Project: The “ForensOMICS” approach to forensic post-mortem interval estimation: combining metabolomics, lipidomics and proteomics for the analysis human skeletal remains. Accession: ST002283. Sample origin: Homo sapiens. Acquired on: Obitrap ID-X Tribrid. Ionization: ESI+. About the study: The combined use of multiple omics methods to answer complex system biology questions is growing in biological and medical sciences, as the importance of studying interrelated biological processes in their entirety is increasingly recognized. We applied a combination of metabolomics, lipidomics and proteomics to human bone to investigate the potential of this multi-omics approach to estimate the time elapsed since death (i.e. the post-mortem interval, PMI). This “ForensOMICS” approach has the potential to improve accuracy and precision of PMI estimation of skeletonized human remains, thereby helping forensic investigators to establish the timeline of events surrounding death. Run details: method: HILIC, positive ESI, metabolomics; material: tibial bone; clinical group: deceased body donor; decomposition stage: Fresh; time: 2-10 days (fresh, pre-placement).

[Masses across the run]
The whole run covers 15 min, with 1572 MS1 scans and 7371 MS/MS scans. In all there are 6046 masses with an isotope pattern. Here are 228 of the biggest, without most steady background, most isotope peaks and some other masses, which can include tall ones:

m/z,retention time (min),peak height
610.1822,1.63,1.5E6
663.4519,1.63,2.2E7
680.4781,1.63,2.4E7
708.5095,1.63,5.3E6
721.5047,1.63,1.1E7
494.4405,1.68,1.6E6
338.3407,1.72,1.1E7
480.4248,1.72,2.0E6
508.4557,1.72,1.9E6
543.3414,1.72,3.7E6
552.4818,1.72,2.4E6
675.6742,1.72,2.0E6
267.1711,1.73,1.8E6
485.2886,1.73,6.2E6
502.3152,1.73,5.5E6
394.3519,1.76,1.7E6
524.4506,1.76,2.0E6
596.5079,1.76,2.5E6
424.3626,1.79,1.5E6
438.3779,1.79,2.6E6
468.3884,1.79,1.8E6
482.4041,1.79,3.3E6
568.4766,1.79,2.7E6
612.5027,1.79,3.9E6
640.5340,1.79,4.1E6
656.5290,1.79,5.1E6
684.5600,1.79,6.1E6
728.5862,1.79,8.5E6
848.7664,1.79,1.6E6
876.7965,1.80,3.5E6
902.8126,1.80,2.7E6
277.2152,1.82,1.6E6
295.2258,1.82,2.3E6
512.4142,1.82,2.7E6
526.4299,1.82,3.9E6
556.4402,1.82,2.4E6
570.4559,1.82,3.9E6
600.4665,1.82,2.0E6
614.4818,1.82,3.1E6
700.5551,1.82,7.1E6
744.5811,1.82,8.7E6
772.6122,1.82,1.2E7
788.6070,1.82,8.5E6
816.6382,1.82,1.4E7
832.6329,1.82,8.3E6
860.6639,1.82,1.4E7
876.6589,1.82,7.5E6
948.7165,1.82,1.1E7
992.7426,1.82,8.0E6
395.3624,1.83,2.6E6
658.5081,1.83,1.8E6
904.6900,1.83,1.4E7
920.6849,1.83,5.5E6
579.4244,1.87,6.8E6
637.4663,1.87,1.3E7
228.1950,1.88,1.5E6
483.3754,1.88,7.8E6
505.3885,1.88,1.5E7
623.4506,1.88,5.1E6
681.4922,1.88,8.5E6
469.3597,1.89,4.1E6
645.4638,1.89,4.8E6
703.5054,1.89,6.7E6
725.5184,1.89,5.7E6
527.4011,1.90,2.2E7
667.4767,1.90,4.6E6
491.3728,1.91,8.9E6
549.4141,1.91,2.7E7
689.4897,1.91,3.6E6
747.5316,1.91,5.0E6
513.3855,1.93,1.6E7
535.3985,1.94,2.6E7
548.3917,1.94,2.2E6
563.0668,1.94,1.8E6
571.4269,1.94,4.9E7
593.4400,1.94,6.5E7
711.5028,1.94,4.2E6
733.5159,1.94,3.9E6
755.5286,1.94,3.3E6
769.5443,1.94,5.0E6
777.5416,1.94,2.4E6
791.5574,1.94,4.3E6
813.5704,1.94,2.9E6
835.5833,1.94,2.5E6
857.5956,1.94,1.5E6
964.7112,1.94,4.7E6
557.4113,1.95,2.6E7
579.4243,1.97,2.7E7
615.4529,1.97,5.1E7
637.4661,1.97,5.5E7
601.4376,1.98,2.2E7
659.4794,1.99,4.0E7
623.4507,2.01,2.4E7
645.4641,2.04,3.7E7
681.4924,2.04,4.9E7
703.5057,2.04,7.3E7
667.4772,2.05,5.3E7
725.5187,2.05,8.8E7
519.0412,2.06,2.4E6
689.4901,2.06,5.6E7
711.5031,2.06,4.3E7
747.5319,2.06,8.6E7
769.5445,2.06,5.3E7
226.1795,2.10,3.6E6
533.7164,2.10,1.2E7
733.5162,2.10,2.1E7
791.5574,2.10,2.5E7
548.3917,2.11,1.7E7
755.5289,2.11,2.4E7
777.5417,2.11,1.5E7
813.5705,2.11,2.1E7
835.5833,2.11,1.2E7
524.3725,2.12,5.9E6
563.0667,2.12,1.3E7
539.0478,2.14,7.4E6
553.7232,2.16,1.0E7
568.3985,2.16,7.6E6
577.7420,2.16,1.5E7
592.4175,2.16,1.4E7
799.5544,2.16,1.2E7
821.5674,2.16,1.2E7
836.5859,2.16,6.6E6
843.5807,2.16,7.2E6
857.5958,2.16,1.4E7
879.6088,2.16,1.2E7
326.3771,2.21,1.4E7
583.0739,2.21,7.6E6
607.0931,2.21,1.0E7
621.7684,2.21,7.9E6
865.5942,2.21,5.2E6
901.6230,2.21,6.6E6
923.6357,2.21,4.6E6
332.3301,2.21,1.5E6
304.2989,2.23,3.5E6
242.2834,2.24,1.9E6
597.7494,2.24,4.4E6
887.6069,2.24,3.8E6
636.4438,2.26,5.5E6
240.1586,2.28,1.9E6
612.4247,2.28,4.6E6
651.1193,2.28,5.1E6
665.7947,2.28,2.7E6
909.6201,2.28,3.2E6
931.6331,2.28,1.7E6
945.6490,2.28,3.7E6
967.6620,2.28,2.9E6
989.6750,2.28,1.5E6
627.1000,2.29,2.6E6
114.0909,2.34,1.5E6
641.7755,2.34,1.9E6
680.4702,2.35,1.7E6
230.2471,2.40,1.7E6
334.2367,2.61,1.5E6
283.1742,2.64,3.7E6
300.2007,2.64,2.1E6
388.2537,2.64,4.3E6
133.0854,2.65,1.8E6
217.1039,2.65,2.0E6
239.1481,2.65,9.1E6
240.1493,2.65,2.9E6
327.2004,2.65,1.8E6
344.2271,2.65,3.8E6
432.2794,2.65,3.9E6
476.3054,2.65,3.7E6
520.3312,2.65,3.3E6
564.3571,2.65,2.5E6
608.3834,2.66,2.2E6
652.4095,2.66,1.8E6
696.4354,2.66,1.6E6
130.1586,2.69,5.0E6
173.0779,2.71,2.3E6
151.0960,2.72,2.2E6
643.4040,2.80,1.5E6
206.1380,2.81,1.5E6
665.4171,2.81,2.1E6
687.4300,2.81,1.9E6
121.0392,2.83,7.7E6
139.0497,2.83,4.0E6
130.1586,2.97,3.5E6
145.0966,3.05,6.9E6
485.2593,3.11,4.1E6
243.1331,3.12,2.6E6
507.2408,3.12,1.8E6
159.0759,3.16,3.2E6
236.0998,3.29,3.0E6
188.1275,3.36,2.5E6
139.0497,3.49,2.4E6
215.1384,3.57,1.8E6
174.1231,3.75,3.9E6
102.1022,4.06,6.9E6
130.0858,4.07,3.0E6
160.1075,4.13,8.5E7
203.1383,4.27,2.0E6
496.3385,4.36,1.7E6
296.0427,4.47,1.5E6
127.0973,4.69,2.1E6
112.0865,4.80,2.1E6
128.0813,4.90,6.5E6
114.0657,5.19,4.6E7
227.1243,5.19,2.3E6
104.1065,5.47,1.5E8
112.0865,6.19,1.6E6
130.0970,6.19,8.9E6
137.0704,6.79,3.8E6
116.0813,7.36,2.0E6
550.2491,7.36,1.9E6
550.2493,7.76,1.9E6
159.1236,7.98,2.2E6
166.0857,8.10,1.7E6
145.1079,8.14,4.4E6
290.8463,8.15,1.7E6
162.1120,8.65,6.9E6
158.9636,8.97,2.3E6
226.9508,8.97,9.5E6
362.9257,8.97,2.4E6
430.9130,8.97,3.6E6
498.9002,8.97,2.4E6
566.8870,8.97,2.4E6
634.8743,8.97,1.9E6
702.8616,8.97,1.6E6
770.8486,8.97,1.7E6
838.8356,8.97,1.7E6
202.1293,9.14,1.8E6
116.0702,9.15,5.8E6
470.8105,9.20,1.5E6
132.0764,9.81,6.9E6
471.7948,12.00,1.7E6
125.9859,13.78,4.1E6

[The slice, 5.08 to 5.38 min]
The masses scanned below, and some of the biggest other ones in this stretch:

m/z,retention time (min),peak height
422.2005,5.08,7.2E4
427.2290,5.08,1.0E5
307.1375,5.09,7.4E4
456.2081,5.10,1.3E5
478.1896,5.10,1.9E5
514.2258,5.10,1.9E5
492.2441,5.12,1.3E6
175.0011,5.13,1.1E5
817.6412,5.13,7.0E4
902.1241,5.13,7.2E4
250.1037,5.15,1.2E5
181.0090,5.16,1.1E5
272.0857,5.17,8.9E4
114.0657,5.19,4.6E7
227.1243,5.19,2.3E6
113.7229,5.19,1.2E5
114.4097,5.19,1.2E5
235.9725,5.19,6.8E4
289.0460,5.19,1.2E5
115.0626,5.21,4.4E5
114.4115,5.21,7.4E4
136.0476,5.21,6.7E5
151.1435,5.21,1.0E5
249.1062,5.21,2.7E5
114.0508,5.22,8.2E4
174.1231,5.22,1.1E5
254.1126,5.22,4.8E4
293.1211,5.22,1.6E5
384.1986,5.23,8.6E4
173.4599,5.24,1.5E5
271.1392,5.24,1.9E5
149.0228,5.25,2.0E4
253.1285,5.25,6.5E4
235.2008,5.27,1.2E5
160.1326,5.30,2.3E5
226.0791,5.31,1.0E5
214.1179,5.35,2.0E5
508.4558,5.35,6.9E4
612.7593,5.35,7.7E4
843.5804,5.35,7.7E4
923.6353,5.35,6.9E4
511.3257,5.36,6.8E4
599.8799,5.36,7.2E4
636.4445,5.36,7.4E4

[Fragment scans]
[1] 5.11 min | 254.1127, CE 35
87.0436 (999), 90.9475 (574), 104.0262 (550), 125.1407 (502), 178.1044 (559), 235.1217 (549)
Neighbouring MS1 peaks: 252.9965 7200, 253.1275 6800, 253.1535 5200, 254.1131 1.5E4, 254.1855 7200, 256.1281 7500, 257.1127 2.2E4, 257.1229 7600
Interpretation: C11H16N3O4+; most likely C11H15N3O4 as [M+H]+. No structure assigned. Some main peaks are unassigned, so the spectrum may be mixed.

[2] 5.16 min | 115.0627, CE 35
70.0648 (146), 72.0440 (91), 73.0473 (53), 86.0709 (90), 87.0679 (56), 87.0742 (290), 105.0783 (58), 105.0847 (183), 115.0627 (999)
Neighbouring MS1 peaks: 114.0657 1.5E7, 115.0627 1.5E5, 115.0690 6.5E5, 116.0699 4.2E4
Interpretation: No confident match or formula. The spectrum may be mixed.

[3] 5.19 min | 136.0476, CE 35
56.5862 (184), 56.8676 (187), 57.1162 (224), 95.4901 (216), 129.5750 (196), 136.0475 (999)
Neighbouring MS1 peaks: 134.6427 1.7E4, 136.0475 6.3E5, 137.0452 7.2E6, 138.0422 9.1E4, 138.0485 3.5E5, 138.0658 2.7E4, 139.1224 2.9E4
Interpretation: Ion formula C4H7N3NaO+; adduct and structure open. Another ion of the same compound would help confirm this.

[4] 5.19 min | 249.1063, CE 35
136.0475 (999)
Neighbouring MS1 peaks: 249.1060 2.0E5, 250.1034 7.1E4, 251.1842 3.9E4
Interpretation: Elutes with scan 3, and together they fit one molecule, C4H7N3O, as [M+Na]+ there and [2M+Na]+ here. So this ion is probably C8H14N6NaO2+.
Fragment ions: 136.0475 C4H7N3NaO+

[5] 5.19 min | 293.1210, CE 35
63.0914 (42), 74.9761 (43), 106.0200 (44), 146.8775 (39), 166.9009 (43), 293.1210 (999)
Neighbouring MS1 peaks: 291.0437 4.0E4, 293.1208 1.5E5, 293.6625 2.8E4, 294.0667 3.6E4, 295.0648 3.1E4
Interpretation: Best ion formula, uncertain: C11H18N4NaO4+. This scan alone may not settle the call.

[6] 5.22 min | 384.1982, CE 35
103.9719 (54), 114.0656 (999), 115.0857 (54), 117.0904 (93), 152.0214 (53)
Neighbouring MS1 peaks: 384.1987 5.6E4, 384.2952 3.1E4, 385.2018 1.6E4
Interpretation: Unassigned.

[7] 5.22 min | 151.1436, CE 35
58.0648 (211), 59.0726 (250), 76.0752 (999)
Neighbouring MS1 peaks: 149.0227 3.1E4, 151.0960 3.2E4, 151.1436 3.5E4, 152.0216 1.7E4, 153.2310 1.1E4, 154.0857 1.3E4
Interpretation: Ion formula C6H19N2O2+; adduct and structure open. Estimated probability 1.00. Likely class: Organonitrogen compounds.
Fragment ions: 76.0752 C3H10NO+ (loss of C3H9NO); 58.0648 C3H8N+

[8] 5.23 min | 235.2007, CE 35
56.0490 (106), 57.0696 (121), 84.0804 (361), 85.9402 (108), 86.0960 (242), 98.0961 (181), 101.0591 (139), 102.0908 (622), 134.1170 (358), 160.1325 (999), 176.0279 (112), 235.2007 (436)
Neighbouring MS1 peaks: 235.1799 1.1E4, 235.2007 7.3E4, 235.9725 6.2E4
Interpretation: [M+H]+ of C11H26N2O3; best candidate, uncertain: 1-[2-[bis(2-hydroxypropyl)amino]ethylamino]propan-2-ol, CC(O)CNCCN(CC(C)O)CC(C)O. Estimated probability 0.59.
Structure candidates for C11H26N2O3 [M+H]+, most likely first: 1-[2-[bis(2-hydroxypropyl)amino]ethylamino]propan-2-ol, CC(O)CNCCN(CC(C)O)CC(C)O (0.59); not listed (0.41)
Fragment ions: 235.2007 C11H27N2O3+ (precursor); 160.1325 C8H18NO2+ (loss of C3H9NO); 134.1170 C6H16NO2+; 102.0908 C5H12NO+; 101.0591 C5H9O2+; 98.0961 C6H12N+; 86.0960 C5H12N+; 84.0804 C5H10N+; 57.0696 C4H9+; 56.0490 C3H6N+

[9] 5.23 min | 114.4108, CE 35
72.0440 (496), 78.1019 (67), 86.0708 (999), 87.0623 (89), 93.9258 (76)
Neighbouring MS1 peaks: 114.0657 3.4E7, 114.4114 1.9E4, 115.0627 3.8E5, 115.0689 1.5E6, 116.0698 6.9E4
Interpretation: Not annotated. The spectrum may be mixed.

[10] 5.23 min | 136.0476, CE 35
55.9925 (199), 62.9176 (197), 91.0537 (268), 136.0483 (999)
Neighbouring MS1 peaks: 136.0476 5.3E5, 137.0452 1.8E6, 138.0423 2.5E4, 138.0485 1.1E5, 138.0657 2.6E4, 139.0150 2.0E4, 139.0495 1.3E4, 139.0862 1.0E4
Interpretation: Ion formula C4H7N3NaO+; adduct and structure open. Another ion of the same compound would help confirm this.

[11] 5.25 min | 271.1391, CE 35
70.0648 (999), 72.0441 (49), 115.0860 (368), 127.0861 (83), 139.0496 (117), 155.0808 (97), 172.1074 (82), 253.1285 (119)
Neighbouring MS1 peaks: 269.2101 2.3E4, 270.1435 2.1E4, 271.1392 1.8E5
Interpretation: C11H19N4O4+; most likely C11H18N4O4 as [M+H]+. No structure assigned. Estimated probability 0.99.
Structure candidates for C11H18N4O4 [M+H]+, most likely first: CC(=O)NCC(=O)NCC(=O)N1CCCC1C(N)=O (in silico) (0.19); not listed (0.81)
Fragment ions: 253.1285 C11H17N4O3+ (loss of H2O); 172.1074 C7H14N3O2+ (loss of C4H5NO2); 155.0808 C7H11N2O2+; 139.0496 C6H7N2O2+; 127.0861 C6H11N2O+; 115.0860 C5H11N2O+; 72.0441 C3H6NO+; 70.0648 C4H8N+

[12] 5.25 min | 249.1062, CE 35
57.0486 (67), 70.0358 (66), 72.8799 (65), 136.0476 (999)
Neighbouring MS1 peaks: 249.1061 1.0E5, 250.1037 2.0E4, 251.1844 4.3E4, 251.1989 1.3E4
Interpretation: Elutes with scan 3, and the two masses fit one molecule, C4H7N3O, as [M+Na]+ there and [2M+Na]+ here. So this ion is probably C8H14N6NaO2+.
Fragment ions: 136.0476 C4H7N3NaO+

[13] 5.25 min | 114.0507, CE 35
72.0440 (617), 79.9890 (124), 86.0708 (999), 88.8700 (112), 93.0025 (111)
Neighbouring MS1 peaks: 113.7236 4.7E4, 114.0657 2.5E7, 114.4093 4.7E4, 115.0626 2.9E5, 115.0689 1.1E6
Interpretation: No annotation. The spectrum may be mixed.

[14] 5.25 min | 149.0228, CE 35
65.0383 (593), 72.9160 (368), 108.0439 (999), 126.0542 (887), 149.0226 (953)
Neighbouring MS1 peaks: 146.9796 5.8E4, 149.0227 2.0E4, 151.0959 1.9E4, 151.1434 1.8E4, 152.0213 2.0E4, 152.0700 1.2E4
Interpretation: Best ion formula, uncertain: C8H5O3+. Some main peaks are unassigned, so the spectrum may be mixed.

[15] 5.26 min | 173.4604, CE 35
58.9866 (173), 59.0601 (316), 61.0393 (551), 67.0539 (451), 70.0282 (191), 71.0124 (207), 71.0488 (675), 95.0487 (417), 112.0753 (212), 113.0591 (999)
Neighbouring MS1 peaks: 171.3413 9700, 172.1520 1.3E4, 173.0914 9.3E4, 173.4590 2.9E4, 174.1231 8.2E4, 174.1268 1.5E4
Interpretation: Not annotated. The spectrum may be mixed.

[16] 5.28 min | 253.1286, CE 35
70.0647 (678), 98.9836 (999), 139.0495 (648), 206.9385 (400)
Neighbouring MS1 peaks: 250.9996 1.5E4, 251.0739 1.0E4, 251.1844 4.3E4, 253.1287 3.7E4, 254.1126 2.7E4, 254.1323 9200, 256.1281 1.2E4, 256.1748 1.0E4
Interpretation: Appears at about the same time as scan 11, and the two masses fit one molecule, C11H18N4O4, as [M+H]+ there and [M+H-H2O]+ here. The ion is then C11H17N4O3+.

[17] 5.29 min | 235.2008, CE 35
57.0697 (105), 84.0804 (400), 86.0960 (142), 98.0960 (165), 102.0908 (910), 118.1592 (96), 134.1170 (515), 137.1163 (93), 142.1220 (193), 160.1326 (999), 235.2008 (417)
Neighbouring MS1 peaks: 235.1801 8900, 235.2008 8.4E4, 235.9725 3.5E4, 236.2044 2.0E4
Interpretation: [M+H]+ of C11H26N2O3; best candidate, uncertain: 1-[2-[bis(2-hydroxypropyl)amino]ethylamino]propan-2-ol, CC(O)CNCCN(CC(C)O)CC(C)O. Estimated probability 0.60.
Structure candidates for C11H26N2O3 [M+H]+, most likely first: 1-[2-[bis(2-hydroxypropyl)amino]ethylamino]propan-2-ol, CC(O)CNCCN(CC(C)O)CC(C)O (0.60); not listed (0.40)
Fragment ions: 235.2008 C11H27N2O3+ (precursor); 160.1326 C8H18NO2+ (loss of C3H9NO); 142.1220 C8H16NO+; 134.1170 C6H16NO2+; 102.0908 C5H12NO+; 98.0960 C6H12N+; 86.0960 C5H12N+; 84.0804 C5H10N+; 57.0697 C4H9+

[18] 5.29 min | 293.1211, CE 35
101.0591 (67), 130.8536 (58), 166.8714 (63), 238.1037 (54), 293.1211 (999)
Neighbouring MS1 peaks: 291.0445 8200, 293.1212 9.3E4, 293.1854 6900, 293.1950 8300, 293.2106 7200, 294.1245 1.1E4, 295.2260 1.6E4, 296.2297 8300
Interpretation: Elutes with scan 11, and the two masses fit one molecule, C11H18N4O4, as [M+H]+ there and [M+Na]+ here. The ion is then C11H18N4NaO4+.

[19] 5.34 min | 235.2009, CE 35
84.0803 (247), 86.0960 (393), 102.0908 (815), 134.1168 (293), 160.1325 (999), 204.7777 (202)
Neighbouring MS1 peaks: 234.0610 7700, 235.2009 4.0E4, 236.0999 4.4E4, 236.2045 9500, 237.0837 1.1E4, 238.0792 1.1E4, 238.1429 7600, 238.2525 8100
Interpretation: [M+H]+ of C11H26N2O3; best candidate, uncertain: 1-[2-[bis(2-hydroxypropyl)amino]ethylamino]propan-2-ol, CC(O)CNCCN(CC(C)O)CC(C)O. Estimated probability 0.59.
Structure candidates for C11H26N2O3 [M+H]+, most likely first: 1-[2-[bis(2-hydroxypropyl)amino]ethylamino]propan-2-ol, CC(O)CNCCN(CC(C)O)CC(C)O (0.59); not listed (0.41)
Fragment ions: 160.1325 C8H18NO2+ (loss of C3H9NO); 134.1168 C6H16NO2+; 102.0908 C5H12NO+; 86.0960 C5H12N+; 84.0803 C5H10N+

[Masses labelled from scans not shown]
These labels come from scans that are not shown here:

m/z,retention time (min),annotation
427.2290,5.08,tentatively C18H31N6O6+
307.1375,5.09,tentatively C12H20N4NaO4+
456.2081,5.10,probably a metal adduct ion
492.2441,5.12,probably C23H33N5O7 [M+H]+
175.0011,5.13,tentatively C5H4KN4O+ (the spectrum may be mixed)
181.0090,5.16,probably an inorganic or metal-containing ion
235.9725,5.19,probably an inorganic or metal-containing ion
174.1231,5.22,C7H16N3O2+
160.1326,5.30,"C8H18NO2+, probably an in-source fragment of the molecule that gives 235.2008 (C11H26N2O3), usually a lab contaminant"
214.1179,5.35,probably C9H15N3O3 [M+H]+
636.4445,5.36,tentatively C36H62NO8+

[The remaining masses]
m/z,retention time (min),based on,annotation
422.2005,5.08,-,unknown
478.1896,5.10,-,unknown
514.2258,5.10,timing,probably [M+Na]+ of the molecule that gives 492.2441 (C23H33N5O7)
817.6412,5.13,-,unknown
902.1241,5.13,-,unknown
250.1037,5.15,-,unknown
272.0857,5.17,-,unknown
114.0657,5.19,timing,probably [M+H]+ of the molecule that gives 136.0476 (C4H7N3O)
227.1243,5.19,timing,probably [2M+H]+ of the molecule that gives 136.0476 (C4H7N3O)
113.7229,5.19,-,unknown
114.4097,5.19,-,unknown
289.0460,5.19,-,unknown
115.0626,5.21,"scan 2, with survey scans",probably an isotope peak of 114.0657
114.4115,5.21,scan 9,unknown
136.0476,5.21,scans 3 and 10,"probably C4H7N3NaO+, which with 114.0657, 227.1243 and 249.1062 fits [M+Na]+ of C4H7N3O"
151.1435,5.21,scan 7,C6H19N2O2+
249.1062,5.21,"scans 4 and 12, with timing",probably [2M+Na]+ of the molecule that gives 136.0476 (C4H7N3O)
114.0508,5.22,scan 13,unknown
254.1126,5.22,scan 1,probably C11H15N3O4 [M+H]+ (the spectrum may be mixed)
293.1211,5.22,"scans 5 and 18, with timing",probably [M+Na]+ of the molecule that gives 271.1392 (C11H18N4O4)
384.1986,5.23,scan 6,unknown
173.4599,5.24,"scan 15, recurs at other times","unknown (perhaps background, or a peak's tail)"
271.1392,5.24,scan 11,probably C11H18N4O4 [M+H]+
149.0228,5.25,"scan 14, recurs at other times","tentatively C8H5O3+ (the spectrum may be mixed) (perhaps background, or a peak's tail)"
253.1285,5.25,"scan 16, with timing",probably [M+H-H2O]+ of the molecule that gives 271.1392 (C11H18N4O4)
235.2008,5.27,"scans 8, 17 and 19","tentatively 1-[2-[bis(2-hydroxypropyl)amino]ethylamino]propan-2-ol, C11H26N2O3 [M+H]+, usually a lab contaminant"
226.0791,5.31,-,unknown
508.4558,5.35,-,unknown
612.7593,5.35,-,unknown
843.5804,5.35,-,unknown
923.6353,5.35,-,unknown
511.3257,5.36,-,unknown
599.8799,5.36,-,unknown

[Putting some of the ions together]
- At 5.12 min, 2 masses probably come from one molecule, C23H33N5O7: 492.2441 [M+H]+ and 514.2258 [M+Na]+.
- At 5.21 min, 4 masses probably come from one molecule, C4H7N3O: 136.0476 [M+Na]+, 114.0657 [M+H]+, 227.1243 [2M+H]+ and 249.1062 [2M+Na]+.
- At 5.24 min, 3 masses probably come from one molecule, C11H18N4O4: 271.1392 [M+H]+, 293.1211 [M+Na]+ and 253.1285 [M+H-H2O]+.
- At 5.27 min, 2 masses probably come from one molecule, tentatively 1-[2-[bis(2-hydroxypropyl)amino]ethylamino]propan-2-ol (C11H26N2O3), usually a lab contaminant: 235.2008 [M+H]+ and 160.1326 fragment.